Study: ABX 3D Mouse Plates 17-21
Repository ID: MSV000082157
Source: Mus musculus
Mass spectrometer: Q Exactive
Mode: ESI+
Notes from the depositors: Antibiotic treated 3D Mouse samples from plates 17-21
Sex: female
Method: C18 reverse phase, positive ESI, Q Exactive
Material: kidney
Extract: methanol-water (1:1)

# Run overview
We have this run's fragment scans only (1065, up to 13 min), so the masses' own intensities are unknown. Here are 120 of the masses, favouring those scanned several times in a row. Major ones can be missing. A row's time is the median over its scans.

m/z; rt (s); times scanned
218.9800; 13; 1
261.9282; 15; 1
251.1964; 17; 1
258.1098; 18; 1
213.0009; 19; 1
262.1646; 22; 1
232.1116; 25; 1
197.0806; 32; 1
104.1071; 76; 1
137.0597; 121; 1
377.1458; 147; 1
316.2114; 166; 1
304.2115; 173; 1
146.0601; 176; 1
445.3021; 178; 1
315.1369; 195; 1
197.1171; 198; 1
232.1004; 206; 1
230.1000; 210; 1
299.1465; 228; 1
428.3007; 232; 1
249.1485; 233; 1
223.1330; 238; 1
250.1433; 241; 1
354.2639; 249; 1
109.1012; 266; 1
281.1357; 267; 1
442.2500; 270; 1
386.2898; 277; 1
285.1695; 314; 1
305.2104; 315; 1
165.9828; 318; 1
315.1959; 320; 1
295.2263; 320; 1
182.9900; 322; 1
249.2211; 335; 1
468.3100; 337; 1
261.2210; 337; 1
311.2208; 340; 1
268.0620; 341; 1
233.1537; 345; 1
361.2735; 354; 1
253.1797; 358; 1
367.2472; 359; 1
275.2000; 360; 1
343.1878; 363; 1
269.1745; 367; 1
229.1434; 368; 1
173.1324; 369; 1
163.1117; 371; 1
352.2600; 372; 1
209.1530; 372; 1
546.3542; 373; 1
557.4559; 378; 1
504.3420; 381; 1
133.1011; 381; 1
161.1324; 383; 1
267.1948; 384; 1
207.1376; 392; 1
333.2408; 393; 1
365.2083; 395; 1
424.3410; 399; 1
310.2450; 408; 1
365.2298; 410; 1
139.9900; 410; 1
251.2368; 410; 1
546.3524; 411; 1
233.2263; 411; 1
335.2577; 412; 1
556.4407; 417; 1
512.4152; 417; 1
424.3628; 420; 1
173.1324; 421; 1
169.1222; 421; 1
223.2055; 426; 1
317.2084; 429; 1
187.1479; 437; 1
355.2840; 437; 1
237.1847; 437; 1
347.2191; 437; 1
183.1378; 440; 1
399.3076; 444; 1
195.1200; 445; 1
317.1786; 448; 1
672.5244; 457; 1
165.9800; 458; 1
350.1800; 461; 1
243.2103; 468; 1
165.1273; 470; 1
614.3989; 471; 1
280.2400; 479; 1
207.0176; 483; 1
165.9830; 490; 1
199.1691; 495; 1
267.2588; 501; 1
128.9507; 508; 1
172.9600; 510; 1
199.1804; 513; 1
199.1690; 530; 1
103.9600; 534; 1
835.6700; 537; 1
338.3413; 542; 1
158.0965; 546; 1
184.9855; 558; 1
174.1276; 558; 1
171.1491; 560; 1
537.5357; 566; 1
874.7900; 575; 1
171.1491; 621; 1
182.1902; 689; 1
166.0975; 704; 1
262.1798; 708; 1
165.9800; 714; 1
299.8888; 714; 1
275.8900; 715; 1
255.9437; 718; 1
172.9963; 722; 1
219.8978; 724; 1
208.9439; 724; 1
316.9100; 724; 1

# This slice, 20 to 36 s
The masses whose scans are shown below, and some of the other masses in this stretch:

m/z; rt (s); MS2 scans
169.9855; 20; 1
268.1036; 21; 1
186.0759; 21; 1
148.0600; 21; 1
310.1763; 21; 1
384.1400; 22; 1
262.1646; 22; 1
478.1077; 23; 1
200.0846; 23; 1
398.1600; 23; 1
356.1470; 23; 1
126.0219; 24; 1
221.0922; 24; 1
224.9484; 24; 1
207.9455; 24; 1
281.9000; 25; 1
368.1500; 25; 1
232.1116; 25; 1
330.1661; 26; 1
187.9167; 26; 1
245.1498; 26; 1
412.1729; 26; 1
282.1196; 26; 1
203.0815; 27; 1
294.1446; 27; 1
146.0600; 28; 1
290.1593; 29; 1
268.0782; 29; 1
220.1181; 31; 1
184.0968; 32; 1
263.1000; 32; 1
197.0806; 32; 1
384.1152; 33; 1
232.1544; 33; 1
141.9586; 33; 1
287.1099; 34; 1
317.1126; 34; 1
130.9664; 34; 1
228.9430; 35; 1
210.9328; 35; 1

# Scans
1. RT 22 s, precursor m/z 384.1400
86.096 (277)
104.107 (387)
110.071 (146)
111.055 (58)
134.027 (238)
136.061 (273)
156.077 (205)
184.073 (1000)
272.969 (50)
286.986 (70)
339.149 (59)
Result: A weak lead: LPC 6:2;O2, C14H26NO9P, [M+H]+.
Annotated peaks: 184.073: C5H15NO4P+ | 104.107: C5H14NO+ | 86.096: C5H12N+

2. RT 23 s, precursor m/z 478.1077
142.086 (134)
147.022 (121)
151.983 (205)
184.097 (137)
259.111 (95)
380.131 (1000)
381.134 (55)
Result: Precursor loses H3PO4 to 380.131. Small ions: 142.086 C7H12NO2+.

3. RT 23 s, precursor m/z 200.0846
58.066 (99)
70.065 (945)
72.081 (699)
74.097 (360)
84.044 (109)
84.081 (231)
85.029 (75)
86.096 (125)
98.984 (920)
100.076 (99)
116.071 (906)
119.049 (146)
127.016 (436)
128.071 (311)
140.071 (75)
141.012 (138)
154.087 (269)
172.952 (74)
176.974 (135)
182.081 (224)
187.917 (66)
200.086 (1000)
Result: Precursor loses C3H9N to 141.012. Small ions: 100.076 C5H10NO+, 86.096 C5H12N+, 84.081 C5H10N+, 84.044 C4H6NO+, 74.097 C4H12N+, 72.081 C4H10N+, 70.065 C4H8N+, 58.066 C3H8N+.

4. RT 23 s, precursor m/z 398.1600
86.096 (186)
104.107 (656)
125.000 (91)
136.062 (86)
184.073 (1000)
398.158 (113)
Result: Small ions: 104.107 C5H14NO+, 86.096 C5H12N+.

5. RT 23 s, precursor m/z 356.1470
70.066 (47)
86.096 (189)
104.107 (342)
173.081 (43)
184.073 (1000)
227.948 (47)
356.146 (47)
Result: A weak lead: LPC 5:1;O, C13H26NO8P, [M+H]+.
Annotated peaks: 356.146: C13H27NO8P+ (precursor) | 184.073: C5H15NO4P+ (C8H12O4 lost) | 173.081: C8H13O4+ (C5H14NO4P lost) | 104.107: C5H14NO+ | 86.096: C5H12N+ | 70.066: C4H8N+

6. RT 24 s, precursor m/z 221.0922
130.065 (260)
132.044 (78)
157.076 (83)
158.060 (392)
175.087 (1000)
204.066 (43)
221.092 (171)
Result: Tentatively Oxindolylalanine, NC(CC1C(=O)Nc2ccccc21)C(=O)O (C11H12N2O3, [M+H]+). Class: Indoles and derivatives.
Ranked candidates for C11H12N2O3 [M+H]+: Oxindolylalanine, NC(CC1C(=O)Nc2ccccc21)C(=O)O (0.64) | O=C(O)C1CC2c3ccccc3NOC2N1 (0.04) | 2-(3-amino-2-oxo-3,4-dihydro-1H-quinolin-4-yl)acetic acid, NC1C(=O)Nc2ccccc2C1CC(=O)O (0.04) | O=C(O)C1CC2(O)c3ccccc3NC2N1 (0.03) | none of these (0.25)
Annotated peaks: 221.092: C11H13N2O3+ (precursor) | 204.066: C11H10NO3+ (NH3 lost) | 175.087: C10H11N2O+ (CH2O2 lost) | 158.060: C10H8NO+ (CH5NO2 lost) | 157.076: C10H9N2+ (CH2O2 + H2O lost) | 132.044: C8H6NO+ (C3H7NO2 lost) | 130.065: C9H8N+ (C2H5NO3 lost)

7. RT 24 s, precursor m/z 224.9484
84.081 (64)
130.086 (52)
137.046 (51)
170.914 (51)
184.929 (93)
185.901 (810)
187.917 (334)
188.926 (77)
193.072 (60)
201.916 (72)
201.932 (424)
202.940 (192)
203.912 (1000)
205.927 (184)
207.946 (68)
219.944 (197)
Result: Reads as inorganic or metal-containing ion.

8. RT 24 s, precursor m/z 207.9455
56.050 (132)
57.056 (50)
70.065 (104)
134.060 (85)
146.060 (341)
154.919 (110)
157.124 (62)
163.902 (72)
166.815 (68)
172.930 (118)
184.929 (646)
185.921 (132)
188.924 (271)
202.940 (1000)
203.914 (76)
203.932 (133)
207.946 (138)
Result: Reads as inorganic or metal-containing ion.

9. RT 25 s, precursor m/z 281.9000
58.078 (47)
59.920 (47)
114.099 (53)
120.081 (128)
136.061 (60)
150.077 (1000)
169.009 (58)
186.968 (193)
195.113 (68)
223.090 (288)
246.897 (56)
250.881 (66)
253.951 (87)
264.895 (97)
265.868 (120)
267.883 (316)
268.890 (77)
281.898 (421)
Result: Unassigned.

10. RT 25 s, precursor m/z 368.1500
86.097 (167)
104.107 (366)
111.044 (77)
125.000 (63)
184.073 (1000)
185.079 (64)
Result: Small ions: 111.044 C6H7O2+, 104.107 C5H14NO+, 86.097 C5H12N+.

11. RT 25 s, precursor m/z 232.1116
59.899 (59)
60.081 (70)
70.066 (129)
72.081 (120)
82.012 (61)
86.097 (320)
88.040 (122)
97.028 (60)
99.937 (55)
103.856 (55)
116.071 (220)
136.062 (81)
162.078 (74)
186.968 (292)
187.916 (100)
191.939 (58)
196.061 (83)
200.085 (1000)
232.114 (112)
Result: Precursor loses CH4O to 200.085. Small ions: 116.071 C5H10NO2+, 97.028 C5H5O2+, 88.040 C3H6NO2+, 86.097 C5H12N+, 72.081 C4H10N+, 70.066 C4H8N+, 60.081 C3H10N+. Tentative formulas, best first: C9H18N3O2S+ 0.23.

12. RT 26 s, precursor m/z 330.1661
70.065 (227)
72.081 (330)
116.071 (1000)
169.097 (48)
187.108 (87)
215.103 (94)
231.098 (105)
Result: Likely Val-Asp-Pro, CC(C)C(N)C(=O)NC(CC(=O)O)C(=O)N1CCCC1C(=O)O or a close isomer (C14H23N3O6, [M+H]+). Class: Carboxylic acids and derivatives.
Annotated peaks: 231.098: C9H15N2O5+ (C5H9NO lost) | 215.103: C9H15N2O4+ (C5H9NO2 lost) | 187.108: C8H15N2O3+ (C6H9NO3 lost) | 169.097: C8H13N2O2+ (C6H11NO4 lost) | 116.071: C5H10NO2+ | 72.081: C4H10N+ | 70.065: C4H8N+

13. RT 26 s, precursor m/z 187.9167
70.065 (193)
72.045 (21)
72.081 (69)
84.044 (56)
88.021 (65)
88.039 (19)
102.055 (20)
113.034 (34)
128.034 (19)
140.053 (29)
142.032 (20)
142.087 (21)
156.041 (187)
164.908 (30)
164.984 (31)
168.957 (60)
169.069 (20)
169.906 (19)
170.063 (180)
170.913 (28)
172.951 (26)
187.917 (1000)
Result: Unassigned.

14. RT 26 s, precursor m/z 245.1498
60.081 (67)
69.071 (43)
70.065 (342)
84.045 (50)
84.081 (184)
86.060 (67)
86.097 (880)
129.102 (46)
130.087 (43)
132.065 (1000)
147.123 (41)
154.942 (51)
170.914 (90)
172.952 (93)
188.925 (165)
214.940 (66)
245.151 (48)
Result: Tentatively CC(C)CC(N)C(=O)N1CC(O)CC1C(=O)O or a related isomer (C11H20N2O4, [M+H]+). Class: Carboxylic acids and derivatives.
Annotated peaks: 245.151: C11H21N2O4+ (precursor) | 132.065: C5H10NO3+ (C6H11NO lost) | 130.087: C6H12NO2+ (C5H9NO2 lost) | 129.102: C6H13N2O+ (C5H8O3 lost) | 86.097: C5H12N+ (C6H9NO4 lost) | 86.060: C4H8NO+ (C7H13NO3 lost) | 84.081: C5H10N+ (C6H11NO4 lost) | 84.045: C4H6NO+ (C7H15NO3 lost) | 70.065: C4H8N+ (C7H13NO4 lost) | 69.071: C5H9+ (C6H12N2O4 lost) | 60.081: C3H10N+ (C8H11NO4 lost)

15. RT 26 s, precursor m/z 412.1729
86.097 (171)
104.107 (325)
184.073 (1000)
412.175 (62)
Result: A weak lead: LPC 8:2;O2, C16H30NO9P, [M+H]+.
Annotated peaks: 412.175: C16H31NO9P+ (precursor) | 184.073: C5H15NO4P+ | 104.107: C5H14NO+ | 86.097: C5H12N+

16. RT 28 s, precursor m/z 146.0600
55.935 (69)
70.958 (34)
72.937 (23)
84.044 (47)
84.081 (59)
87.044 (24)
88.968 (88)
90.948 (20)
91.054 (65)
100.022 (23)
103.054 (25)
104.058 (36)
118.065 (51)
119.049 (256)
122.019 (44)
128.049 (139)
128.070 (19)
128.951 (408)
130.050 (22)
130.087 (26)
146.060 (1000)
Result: The ion is C9H8NO+.

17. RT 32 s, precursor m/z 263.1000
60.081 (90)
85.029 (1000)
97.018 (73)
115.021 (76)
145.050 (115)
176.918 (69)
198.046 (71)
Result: Small ions: 85.029 C4H5O2+, 60.081 C3H10N+.

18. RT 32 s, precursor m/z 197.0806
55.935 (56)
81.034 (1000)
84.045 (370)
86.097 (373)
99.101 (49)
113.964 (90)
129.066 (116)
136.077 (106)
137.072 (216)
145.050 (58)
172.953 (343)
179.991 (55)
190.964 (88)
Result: Small ions: 145.050 C6H9O4+, 81.034 C5H5O+.

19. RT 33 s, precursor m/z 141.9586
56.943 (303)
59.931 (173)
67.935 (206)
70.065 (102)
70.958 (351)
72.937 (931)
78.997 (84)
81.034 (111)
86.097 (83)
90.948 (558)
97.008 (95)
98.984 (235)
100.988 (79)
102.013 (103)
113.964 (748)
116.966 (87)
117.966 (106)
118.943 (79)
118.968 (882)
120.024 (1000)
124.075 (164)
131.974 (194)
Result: Reads as inorganic or metal-containing ion.

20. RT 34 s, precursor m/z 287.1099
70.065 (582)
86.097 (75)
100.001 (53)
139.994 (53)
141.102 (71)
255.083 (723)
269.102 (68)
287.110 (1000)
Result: Precursor loses CH4O to 255.083. Tentative formulas, best first: C9H15N6O5+ 0.77. Top candidate: [M+H]+ of C9H14N6O5. Under C9H15N6O5+: assigned product ions: 255.083 C8H11N6O4+, 141.102 C7H13N2O+, 86.097 C5H12N+, 70.065 C4H8N+.

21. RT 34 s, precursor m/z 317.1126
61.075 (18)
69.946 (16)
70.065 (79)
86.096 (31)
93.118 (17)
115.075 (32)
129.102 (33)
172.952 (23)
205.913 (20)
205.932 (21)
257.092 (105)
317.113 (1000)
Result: Precursor loses C2H4O2 to 257.092. Tentative formulas, best first: C16H17N2O5+ 0.82. Top candidate: [M+H]+ of C16H16N2O5. Under C16H17N2O5+: assigned product ions: 257.092 C14H13N2O3+, 115.075 C6H11O2+, 70.065 C4H8N+, 61.075 C2H9N2+.

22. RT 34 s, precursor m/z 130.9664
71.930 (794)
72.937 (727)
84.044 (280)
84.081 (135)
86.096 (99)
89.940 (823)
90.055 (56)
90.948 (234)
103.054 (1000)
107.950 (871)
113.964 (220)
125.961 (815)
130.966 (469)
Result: Reads as iron adduct ion (FeC2H5NO2+).

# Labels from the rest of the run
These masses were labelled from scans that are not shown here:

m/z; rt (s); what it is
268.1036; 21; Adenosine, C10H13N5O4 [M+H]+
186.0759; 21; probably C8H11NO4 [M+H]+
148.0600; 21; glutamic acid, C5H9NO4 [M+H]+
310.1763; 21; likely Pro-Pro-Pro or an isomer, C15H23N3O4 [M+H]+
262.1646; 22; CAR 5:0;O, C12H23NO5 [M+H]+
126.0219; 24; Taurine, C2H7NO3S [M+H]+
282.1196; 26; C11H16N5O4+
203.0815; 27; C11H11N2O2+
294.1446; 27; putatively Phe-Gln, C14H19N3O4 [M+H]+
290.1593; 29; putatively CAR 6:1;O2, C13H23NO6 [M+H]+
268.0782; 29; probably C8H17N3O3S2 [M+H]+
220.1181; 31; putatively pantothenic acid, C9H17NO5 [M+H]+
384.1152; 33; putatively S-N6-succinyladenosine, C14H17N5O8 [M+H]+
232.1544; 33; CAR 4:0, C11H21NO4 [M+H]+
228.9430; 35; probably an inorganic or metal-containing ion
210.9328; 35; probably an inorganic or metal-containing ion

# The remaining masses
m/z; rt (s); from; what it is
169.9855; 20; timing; probably [M+2Na-H]+ of the molecule that gives 126.0219 (Taurine)
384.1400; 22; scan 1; tentatively LPC 6:2;O2, C14H26NO9P [M+H]+
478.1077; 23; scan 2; unlabelled
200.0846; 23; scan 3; unlabelled
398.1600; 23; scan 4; unlabelled
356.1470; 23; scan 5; tentatively LPC 5:1;O, C13H26NO8P [M+H]+
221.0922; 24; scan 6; tentatively Oxindolylalanine, C11H12N2O3 [M+H]+
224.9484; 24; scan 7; probably an inorganic or metal-containing ion
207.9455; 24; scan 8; probably an inorganic or metal-containing ion
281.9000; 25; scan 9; unlabelled
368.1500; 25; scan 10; unlabelled
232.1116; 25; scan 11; unlabelled
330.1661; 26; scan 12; likely Val-Asp-Pro or an isomer, C14H23N3O6 [M+H]+
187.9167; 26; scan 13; unlabelled
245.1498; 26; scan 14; tentatively CC(C)CC(N)C(=O)N1CC(O)CC1C(=O)O or an isomer, C11H20N2O4 [M+H]+
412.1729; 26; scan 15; tentatively LPC 8:2;O2, C16H30NO9P [M+H]+
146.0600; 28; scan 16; probably C9H8NO+
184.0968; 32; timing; probably [M+H-2H2O]+ of the molecule that gives 220.1181 (putatively pantothenic acid)
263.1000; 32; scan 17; unlabelled
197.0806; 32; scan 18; unlabelled
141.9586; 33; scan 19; probably an inorganic or metal-containing ion
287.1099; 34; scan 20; unlabelled
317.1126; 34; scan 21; unlabelled
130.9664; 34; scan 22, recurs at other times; probably an iron adduct ion (perhaps background, or a peak's tail)

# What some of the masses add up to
- At 24 s, 2 masses probably come from one molecule, Taurine (C2H7NO3S): 126.0219 [M+H]+ and 169.9855 [M+2Na-H]+.
- At 31 s, 2 masses probably come from one molecule, putatively pantothenic acid (C9H17NO5): 220.1181 [M+H]+ and 184.0968 [M+H-2H2O]+.